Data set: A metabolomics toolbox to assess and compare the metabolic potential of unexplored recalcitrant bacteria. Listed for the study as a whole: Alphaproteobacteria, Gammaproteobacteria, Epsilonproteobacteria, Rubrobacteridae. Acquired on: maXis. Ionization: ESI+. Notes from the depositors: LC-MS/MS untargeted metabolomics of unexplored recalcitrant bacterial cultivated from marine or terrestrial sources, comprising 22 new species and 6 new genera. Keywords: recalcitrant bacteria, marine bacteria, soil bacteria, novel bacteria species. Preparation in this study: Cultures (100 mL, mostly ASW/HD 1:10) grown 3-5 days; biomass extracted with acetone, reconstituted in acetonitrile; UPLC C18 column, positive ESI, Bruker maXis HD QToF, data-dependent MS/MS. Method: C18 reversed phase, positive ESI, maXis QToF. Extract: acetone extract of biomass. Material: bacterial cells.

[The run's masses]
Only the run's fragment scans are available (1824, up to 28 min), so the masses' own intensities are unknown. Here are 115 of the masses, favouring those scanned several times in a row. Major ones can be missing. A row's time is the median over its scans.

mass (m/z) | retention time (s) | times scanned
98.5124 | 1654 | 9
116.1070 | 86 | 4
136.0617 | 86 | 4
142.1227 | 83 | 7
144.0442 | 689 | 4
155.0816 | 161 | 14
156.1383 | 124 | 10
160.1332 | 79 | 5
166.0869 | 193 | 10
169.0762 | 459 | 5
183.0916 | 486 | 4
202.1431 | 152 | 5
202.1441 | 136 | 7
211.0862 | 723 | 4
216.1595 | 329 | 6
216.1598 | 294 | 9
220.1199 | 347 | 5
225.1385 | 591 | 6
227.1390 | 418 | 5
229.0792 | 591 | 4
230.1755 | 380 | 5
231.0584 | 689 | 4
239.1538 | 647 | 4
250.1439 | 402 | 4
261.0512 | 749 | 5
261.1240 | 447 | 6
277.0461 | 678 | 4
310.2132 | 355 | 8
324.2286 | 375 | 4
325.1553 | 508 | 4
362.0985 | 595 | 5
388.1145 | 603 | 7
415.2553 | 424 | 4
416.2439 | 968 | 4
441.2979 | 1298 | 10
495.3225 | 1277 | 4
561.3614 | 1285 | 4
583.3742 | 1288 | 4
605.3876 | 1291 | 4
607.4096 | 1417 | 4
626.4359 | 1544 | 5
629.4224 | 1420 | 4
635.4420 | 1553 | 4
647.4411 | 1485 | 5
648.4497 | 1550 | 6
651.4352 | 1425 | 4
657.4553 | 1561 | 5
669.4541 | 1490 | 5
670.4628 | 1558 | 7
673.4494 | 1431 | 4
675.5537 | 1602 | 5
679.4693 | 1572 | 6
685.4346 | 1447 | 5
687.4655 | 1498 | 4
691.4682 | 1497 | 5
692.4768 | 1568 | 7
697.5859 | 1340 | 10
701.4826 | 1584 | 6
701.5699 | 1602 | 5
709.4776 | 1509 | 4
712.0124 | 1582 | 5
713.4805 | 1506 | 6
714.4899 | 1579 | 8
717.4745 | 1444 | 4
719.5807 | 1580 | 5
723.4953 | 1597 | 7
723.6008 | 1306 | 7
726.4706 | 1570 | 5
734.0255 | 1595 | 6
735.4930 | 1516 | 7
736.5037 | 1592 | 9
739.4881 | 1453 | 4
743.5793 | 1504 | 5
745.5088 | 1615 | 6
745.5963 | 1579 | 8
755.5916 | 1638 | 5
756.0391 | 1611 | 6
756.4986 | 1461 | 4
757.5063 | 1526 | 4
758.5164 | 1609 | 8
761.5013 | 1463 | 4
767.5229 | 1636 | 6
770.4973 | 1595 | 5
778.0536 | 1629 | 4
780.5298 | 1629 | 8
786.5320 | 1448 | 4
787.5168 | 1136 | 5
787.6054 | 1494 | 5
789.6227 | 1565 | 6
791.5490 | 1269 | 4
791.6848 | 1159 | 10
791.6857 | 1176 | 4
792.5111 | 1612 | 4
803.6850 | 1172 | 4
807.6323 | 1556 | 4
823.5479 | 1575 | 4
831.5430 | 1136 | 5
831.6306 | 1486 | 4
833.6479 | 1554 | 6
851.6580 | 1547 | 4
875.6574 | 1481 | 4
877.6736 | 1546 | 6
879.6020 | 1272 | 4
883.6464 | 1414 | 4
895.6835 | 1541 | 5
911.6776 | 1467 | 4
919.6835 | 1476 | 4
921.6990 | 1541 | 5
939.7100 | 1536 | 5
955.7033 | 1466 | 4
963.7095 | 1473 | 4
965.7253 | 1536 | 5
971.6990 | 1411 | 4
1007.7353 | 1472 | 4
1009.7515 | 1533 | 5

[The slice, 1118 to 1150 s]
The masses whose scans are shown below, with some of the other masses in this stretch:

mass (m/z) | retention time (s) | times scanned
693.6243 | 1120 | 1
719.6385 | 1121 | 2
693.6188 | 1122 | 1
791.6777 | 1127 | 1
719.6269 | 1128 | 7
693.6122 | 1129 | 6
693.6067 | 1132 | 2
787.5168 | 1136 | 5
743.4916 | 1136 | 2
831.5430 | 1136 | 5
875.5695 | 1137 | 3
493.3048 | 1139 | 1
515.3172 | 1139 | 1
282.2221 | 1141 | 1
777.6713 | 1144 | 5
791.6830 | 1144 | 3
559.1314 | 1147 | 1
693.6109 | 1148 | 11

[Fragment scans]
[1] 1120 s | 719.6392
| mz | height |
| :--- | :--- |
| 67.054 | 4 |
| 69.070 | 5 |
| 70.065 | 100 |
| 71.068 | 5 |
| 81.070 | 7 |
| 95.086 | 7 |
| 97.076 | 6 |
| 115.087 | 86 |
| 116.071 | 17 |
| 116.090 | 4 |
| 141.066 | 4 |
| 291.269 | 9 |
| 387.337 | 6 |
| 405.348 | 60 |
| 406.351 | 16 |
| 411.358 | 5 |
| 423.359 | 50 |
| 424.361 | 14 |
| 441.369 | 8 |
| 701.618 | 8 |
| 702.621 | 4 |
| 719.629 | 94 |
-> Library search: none. No formula scored well. Fragments with one fitting formula: 116.071 C5H10NO2+, 115.087 C5H11N2O+, 97.076 C5H9N2+, 95.086 C7H11+, 81.070 C6H9+, 70.065 C4H8N+. Commonly read as 70.065 (proline immonium), though other structures fit.

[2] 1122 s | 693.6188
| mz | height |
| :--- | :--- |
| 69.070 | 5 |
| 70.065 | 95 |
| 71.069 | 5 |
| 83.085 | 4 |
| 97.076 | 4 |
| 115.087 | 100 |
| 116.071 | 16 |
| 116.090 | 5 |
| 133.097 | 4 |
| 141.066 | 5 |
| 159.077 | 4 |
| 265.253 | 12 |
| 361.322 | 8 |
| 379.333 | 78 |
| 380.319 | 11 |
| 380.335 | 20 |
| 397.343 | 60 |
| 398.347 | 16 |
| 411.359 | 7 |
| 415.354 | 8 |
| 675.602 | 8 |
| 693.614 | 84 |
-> Likely formula C42H80N2O5 ([M+H]+, ion C42H81N2O5+). A better scan would help confirm this. Estimated probability 0.90.
Peaks:
- 69.070: C5H9+
- 70.065: C4H8N+
- 83.085: C6H11+
- 115.087: C5H11N2O+
- 116.071: C5H10NO2+
- 133.097: C5H13N2O2+
- 141.066: C6H9N2O2+
- 265.253: C18H33O+
- 361.322: C23H41N2O+
- 379.333: C23H43N2O2+
- 380.319: C26H40N2+•
- 397.343: C23H45N2O3+
- 411.359: C24H47N2O3+
- 415.354: C23H47N2O4+
- 675.602: C42H79N2O4+
- 693.614: precursor

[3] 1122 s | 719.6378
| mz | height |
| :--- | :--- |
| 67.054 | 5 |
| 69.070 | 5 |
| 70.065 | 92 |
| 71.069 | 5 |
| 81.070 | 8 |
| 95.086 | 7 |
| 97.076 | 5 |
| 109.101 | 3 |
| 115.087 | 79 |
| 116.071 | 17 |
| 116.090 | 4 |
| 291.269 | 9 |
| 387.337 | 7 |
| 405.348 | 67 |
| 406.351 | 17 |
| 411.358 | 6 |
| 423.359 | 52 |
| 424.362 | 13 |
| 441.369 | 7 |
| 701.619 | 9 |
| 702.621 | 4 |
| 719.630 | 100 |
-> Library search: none. No formula scored well. Fragments with one fitting formula: 116.071 C5H10NO2+, 115.087 C5H11N2O+, 97.076 C5H9N2+, 95.086 C7H11+, 81.070 C6H9+, 70.065 C4H8N+, 69.070 C5H9+, 67.054 C5H7+. Commonly read as 70.065 (proline immonium), though other structures fit.

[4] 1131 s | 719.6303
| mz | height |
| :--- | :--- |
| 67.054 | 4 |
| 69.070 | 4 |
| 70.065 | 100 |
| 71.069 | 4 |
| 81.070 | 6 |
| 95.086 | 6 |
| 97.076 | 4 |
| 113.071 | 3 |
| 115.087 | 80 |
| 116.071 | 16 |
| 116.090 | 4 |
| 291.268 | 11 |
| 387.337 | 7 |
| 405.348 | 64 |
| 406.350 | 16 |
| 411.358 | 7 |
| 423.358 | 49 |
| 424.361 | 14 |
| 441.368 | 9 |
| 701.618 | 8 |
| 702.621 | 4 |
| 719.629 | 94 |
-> Likely formula C44H82N2O5 ([M+H]+, ion C44H83N2O5+). Estimated probability 0.96.
Candidates for C44H82N2O5 [M+H]+, with the chance of each:
- CCCCCCCCC=CC(CCCCCCCCC(=O)NC(CCCN)C(=O)O)OC(=O)CCCCCCCC=CCCCCCCCCC: 0.13
- CCCCCCCCC=CCCCCCCCC(CC(=O)NC(CCCN)C(=O)O)OC(=O)CCCCCCCC=CCCCCCCCCC (in silico): 0.06
- not listed: 0.81
Peaks:
- 67.054: C5H7+
- 70.065: C4H8N+
- 81.070: C6H9+
- 95.086: C7H11+
- 97.076: C5H9N2+
- 115.087: C5H11N2O+
- 116.071: C5H10NO2+
- 291.268: C20H35O+
- 387.337: C25H43N2O+
- 405.348: C25H45N2O2+
- 411.358: C24H47N2O3+
- 423.358: C25H47N2O3+
- 441.368: C25H49N2O4+
- 701.618: C44H81N2O4+
- 719.629: precursor

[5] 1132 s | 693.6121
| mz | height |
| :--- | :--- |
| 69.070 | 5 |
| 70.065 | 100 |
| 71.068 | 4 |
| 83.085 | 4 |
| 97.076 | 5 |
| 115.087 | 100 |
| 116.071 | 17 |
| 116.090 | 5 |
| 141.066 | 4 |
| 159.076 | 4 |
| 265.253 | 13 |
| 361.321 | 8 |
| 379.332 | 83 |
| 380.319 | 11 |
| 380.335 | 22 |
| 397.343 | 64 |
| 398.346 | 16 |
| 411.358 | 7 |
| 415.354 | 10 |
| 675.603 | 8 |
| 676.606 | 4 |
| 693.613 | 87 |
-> Likely formula C42H80N2O5 ([M+H]+, ion C42H81N2O5+). Estimated probability 0.97.
Peaks:
- 69.070: C5H9+
- 70.065: C4H8N+
- 97.076: C5H9N2+
- 115.087: C5H11N2O+
- 116.071: C5H10NO2+
- 141.066: C6H9N2O2+
- 265.253: C18H33O+
- 361.321: C23H41N2O+
- 379.332: C23H43N2O2+
- 380.319: C26H40N2+•
- 397.343: C23H45N2O3+
- 411.358: C24H47N2O3+
- 415.354: C23H47N2O4+
- 675.603: C42H79N2O4+
- 693.613: precursor

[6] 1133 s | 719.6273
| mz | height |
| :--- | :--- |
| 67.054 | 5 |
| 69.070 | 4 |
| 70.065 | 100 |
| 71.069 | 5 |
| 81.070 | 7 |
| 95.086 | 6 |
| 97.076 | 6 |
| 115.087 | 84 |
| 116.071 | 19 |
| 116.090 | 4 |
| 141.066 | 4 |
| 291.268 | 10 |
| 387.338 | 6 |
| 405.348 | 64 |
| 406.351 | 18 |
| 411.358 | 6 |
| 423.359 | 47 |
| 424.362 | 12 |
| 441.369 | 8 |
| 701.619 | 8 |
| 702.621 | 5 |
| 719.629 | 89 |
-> Likely formula C44H82N2O5 ([M+H]+, ion C44H83N2O5+). Estimated probability 0.96.
Candidates for C44H82N2O5 [M+H]+, with the chance of each:
- CCCCCCCCC=CC(CCCCCCCCC(=O)NC(CCCN)C(=O)O)OC(=O)CCCCCCCC=CCCCCCCCCC: 0.13
- CCCCCCCCC=CCCCCCCCC(CC(=O)NC(CCCN)C(=O)O)OC(=O)CCCCCCCC=CCCCCCCCCC (in silico): 0.06
- not listed: 0.81
Peaks:
- 67.054: C5H7+
- 69.070: C5H9+
- 70.065: C4H8N+
- 81.070: C6H9+
- 95.086: C7H11+
- 97.076: C5H9N2+
- 115.087: C5H11N2O+
- 116.071: C5H10NO2+
- 291.268: C20H35O+
- 387.338: C25H43N2O+
- 405.348: C25H45N2O2+
- 411.358: C24H47N2O3+
- 423.359: C25H47N2O3+
- 441.369: C25H49N2O4+
- 701.619: C44H81N2O4+
- 719.629: precursor

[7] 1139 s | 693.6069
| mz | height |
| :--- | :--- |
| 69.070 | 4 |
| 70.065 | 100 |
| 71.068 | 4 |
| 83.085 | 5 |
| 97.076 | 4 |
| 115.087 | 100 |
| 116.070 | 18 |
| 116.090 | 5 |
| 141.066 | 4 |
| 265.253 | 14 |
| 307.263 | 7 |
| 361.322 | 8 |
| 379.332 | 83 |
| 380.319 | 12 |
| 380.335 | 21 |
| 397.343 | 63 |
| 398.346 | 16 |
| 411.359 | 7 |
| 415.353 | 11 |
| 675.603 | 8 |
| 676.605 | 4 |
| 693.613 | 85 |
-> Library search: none. No formula scored well. Fragments with one fitting formula: 116.070 C5H10NO2+, 115.087 C5H11N2O+, 70.065 C4H8N+. Commonly read as 70.065 (proline immonium), though other structures fit.

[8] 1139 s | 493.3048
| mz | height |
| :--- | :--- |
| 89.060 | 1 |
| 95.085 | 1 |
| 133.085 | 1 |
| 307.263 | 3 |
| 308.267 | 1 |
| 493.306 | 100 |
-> Best ion formula, uncertain: C30H41N2O4+. A better scan would help confirm this. Estimated probability 0.76.
Peaks:
- 95.085: C7H11+
- 307.263: C20H35O2+
- 493.306: precursor

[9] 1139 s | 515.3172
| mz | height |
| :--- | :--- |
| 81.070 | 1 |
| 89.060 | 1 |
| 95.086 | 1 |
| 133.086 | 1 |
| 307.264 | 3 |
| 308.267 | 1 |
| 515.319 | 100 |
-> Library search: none. Formula candidates: C25H48NaO9+ 0.20. Fragments with one fitting formula: 95.086 C7H11+, 89.060 C4H9O2+, 81.070 C6H9+. Commonly read as 89.060 (polyethylene glycol unit), though other structures fit.

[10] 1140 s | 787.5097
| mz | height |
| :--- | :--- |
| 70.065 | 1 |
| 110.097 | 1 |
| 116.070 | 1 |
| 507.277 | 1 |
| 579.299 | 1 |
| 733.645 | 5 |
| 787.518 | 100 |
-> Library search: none. No formula scored well. Fragments with one fitting formula: 116.070 C5H10NO2+, 110.097 C7H12N+, 70.065 C4H8N+. Commonly read as 70.065 (proline immonium), though other structures fit.

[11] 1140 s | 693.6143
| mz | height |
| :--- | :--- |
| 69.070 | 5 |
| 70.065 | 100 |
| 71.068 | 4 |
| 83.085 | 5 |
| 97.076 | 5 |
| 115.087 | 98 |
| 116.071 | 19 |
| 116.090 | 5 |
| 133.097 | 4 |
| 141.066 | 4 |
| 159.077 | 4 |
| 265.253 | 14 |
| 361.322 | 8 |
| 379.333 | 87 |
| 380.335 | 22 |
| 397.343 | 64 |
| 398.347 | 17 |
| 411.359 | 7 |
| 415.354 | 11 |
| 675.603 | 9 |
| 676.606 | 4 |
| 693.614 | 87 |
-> Likely formula C42H80N2O5 ([M+H]+, ion C42H81N2O5+). Estimated probability 0.97.
Peaks:
- 69.070: C5H9+
- 70.065: C4H8N+
- 83.085: C6H11+
- 97.076: C5H9N2+
- 115.087: C5H11N2O+
- 116.071: C5H10NO2+
- 141.066: C6H9N2O2+
- 265.253: C18H33O+
- 361.322: C23H41N2O+
- 379.333: C23H43N2O2+
- 397.343: C23H45N2O3+
- 411.359: C24H47N2O3+
- 415.354: C23H47N2O4+
- 675.603: C42H79N2O4+
- 693.614: precursor

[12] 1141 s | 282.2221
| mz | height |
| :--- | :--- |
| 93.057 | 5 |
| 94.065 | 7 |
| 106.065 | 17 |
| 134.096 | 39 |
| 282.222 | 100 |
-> Tentatively DBDPA, CC(C)(C)c1ccc(Nc2ccc(C(C)(C)C)cc2)cc1 or a related isomer (C20H27N, [M+H]+). Estimated probability 0.51.
Candidates for C20H27N [M+H]+, with the chance of each:
- DBDPA, CC(C)(C)c1ccc(Nc2ccc(C(C)(C)C)cc2)cc1: 0.33
- N-phenyl-4-(2,4,4-trimethylpentan-2-yl)aniline, CC(C)(C)CC(C)(C)c1ccc(Nc2ccccc2)cc1: 0.13
- CC(C)(C)c1ccc(CC(C)(C)c2ccc(N)cc2)cc1 (in silico): 0.04
- not listed: 0.50
Peaks:
- 93.057: C6H7N+•
- 94.065: C6H8N+
- 106.065: C7H8N+
- 134.096: C9H12N+
- 282.222: precursor

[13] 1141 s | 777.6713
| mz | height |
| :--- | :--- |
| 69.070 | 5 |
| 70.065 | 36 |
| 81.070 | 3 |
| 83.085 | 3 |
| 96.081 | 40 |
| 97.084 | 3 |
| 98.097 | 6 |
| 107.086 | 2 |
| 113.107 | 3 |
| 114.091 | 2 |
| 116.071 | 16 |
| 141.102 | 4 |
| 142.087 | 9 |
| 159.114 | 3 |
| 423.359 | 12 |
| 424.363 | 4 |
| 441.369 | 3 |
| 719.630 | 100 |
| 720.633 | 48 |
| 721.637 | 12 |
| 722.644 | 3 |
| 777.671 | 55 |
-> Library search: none. No formula scored well. Fragments with one fitting formula: 142.087 C7H12NO2+, 116.071 C5H10NO2+, 98.097 C6H12N+, 96.081 C6H10N+, 70.065 C4H8N+. Commonly read as 70.065 (proline immonium), though other structures fit.

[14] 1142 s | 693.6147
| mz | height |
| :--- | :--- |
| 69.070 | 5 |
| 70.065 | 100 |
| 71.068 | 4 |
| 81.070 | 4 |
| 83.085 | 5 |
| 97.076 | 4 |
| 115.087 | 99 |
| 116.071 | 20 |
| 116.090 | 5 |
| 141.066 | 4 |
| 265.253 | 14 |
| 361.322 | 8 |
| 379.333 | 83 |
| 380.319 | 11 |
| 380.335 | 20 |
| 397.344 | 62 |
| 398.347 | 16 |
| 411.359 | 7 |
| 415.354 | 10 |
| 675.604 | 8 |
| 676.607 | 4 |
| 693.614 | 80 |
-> Likely formula C42H80N2O5 ([M+H]+, ion C42H81N2O5+). Estimated probability 0.97. Class: Carboxylic acids and derivatives.
Peaks:
- 69.070: C5H9+
- 70.065: C4H8N+
- 83.085: C6H11+
- 97.076: C5H9N2+
- 115.087: C5H11N2O+
- 116.071: C5H10NO2+
- 141.066: C6H9N2O2+
- 265.253: C18H33O+
- 361.322: C23H41N2O+
- 379.333: C23H43N2O2+
- 380.319: C26H40N2+•
- 397.344: C23H45N2O3+
- 411.359: C24H47N2O3+
- 415.354: C23H47N2O4+
- 675.604: C42H79N2O4+
- 693.614: precursor

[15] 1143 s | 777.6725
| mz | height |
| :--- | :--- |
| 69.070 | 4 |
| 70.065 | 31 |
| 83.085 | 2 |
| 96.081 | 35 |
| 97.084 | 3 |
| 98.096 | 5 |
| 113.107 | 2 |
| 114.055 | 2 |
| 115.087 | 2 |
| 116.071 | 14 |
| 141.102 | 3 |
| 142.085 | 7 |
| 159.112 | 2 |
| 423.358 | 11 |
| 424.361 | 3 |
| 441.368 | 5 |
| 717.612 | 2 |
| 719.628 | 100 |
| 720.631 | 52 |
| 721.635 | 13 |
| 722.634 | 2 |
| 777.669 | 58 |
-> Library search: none. No formula scored well. Fragments with one fitting formula: 116.071 C5H10NO2+, 96.081 C6H10N+, 70.065 C4H8N+. Commonly read as 70.065 (proline immonium), though other structures fit.

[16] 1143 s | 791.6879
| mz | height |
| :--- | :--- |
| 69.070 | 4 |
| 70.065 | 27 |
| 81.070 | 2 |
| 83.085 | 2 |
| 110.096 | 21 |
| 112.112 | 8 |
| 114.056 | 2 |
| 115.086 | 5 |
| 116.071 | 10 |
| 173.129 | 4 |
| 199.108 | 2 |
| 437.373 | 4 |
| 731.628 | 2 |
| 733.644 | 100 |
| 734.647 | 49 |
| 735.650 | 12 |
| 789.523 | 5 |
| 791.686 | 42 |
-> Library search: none. No formula scored well. Fragments with one fitting formula: 116.071 C5H10NO2+, 112.112 C7H14N+, 110.096 C7H12N+, 70.065 C4H8N+. Commonly read as 70.065 (proline immonium), though other structures fit.

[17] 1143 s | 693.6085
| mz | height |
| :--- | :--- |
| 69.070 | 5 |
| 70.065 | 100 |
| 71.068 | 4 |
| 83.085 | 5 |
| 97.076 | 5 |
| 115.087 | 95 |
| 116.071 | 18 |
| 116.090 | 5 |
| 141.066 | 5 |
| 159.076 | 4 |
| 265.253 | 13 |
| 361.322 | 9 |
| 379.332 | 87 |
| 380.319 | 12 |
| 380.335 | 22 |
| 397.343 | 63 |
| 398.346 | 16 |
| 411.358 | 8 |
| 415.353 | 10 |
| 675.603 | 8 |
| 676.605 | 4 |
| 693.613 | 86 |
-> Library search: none. No formula scored well. Fragments with one fitting formula: 116.071 C5H10NO2+, 115.087 C5H11N2O+, 70.065 C4H8N+, 69.070 C5H9+. Commonly read as 70.065 (proline immonium), though other structures fit.

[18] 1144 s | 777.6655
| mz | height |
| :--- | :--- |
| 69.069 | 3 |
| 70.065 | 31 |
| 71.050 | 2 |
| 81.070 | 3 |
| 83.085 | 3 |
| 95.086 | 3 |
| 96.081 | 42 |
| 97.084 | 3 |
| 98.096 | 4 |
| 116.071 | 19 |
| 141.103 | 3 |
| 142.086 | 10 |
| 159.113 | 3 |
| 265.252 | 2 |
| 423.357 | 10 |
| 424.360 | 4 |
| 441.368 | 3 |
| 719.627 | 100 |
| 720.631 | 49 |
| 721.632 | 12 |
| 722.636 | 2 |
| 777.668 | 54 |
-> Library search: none. No formula scored well. Fragments with one fitting formula: 116.071 C5H10NO2+, 96.081 C6H10N+, 70.065 C4H8N+. Commonly read as 70.065 (proline immonium), though other structures fit.

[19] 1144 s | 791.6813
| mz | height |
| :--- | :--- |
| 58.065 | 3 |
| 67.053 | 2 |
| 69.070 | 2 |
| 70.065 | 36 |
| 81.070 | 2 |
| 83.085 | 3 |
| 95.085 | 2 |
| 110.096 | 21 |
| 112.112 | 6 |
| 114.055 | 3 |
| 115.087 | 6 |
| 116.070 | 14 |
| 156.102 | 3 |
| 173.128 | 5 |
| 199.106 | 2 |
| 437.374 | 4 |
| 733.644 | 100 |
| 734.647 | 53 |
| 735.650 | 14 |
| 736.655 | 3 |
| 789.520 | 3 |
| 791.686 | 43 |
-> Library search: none. No formula scored well. Fragments with one fitting formula: 116.070 C5H10NO2+, 115.087 C5H11N2O+, 112.112 C7H14N+, 110.096 C7H12N+, 70.065 C4H8N+. Commonly read as 70.065 (proline immonium), though other structures fit.

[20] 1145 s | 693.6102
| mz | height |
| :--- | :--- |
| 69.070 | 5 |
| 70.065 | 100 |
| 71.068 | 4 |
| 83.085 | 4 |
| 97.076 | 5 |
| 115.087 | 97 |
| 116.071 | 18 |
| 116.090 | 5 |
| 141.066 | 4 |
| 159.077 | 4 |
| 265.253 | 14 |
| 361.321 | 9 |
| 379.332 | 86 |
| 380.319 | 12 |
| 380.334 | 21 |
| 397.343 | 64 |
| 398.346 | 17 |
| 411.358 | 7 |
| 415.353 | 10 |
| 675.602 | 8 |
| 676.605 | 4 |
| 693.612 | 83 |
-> Likely formula C42H80N2O5 ([M+H]+, ion C42H81N2O5+). Estimated probability 0.97.
Peaks:
- 69.070: C5H9+
- 70.065: C4H8N+
- 83.085: C6H11+
- 97.076: C5H9N2+
- 115.087: C5H11N2O+
- 116.071: C5H10NO2+
- 141.066: C6H9N2O2+
- 265.253: C18H33O+
- 361.321: C23H41N2O+
- 379.332: C23H43N2O2+
- 380.319: C26H40N2+•
- 397.343: C23H45N2O3+
- 411.358: C24H47N2O3+
- 415.353: C23H47N2O4+
- 675.602: C42H79N2O4+
- 693.612: precursor

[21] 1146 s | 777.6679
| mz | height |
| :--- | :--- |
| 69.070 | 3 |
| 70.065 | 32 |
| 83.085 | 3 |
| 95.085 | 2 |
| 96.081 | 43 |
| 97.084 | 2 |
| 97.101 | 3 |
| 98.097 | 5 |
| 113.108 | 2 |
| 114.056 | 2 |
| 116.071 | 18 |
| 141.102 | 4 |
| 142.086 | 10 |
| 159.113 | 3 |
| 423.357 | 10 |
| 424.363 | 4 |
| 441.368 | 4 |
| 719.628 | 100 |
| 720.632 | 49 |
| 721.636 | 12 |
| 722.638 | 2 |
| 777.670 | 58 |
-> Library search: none. No formula scored well. Fragments with one fitting formula: 116.071 C5H10NO2+, 96.081 C6H10N+, 70.065 C4H8N+. Commonly read as 70.065 (proline immonium), though other structures fit.

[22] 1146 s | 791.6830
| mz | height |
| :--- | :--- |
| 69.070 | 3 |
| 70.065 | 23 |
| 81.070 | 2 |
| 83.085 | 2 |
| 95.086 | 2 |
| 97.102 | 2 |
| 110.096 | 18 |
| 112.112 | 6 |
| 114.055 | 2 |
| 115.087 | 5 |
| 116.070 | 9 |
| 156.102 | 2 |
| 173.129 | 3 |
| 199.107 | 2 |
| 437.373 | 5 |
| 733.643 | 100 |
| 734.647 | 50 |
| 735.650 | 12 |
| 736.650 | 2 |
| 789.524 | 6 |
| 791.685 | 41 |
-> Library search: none. No formula scored well. Fragments with one fitting formula: 116.070 C5H10NO2+, 112.112 C7H14N+, 110.096 C7H12N+, 70.065 C4H8N+. Commonly read as 70.065 (proline immonium), though other structures fit.

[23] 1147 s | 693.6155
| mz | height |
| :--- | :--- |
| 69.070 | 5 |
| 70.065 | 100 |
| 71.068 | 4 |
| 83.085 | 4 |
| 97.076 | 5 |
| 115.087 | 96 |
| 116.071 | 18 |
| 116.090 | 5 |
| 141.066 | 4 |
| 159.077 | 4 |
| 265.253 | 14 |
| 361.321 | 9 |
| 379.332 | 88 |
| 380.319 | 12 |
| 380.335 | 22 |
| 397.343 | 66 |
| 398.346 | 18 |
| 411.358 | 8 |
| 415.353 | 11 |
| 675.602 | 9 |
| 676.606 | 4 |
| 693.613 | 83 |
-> Likely formula C42H80N2O5 ([M+H]+, ion C42H81N2O5+). Estimated probability 0.97. Class: Carboxylic acids and derivatives.
Peaks:
- 69.070: C5H9+
- 70.065: C4H8N+
- 83.085: C6H11+
- 97.076: C5H9N2+
- 115.087: C5H11N2O+
- 116.071: C5H10NO2+
- 141.066: C6H9N2O2+
- 265.253: C18H33O+
- 361.321: C23H41N2O+
- 379.332: C23H43N2O2+
- 380.319: C26H40N2+•
- 397.343: C23H45N2O3+
- 411.358: C24H47N2O3+
- 415.353: C23H47N2O4+
- 675.602: C42H79N2O4+
- 693.613: precursor

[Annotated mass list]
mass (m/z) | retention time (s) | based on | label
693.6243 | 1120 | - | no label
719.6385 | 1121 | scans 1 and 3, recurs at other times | no label (perhaps background, or a peak's tail)
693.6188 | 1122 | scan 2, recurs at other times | probably C42H80N2O5 [M+H]+ (perhaps background, or a peak's tail)
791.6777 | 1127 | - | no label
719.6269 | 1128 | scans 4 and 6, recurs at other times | probably C44H82N2O5 [M+H]+ (perhaps background, or a peak's tail)
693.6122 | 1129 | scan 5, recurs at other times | probably C42H80N2O5 [M+H]+ (perhaps background, or a peak's tail)
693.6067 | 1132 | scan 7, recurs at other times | no label (perhaps background, or a peak's tail)
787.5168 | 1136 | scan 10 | no label
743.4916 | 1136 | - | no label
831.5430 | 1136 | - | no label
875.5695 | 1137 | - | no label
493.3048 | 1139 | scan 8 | tentatively C30H41N2O4+
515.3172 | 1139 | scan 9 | no label
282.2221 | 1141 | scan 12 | tentatively DBDPA or an isomer, C20H27N [M+H]+, usually a lab contaminant
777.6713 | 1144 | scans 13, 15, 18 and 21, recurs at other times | no label (perhaps background, or a peak's tail)
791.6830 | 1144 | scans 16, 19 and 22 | no label
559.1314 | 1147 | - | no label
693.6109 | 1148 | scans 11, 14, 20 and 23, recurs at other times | probably C42H80N2O5 [M+H]+ (perhaps background, or a peak's tail)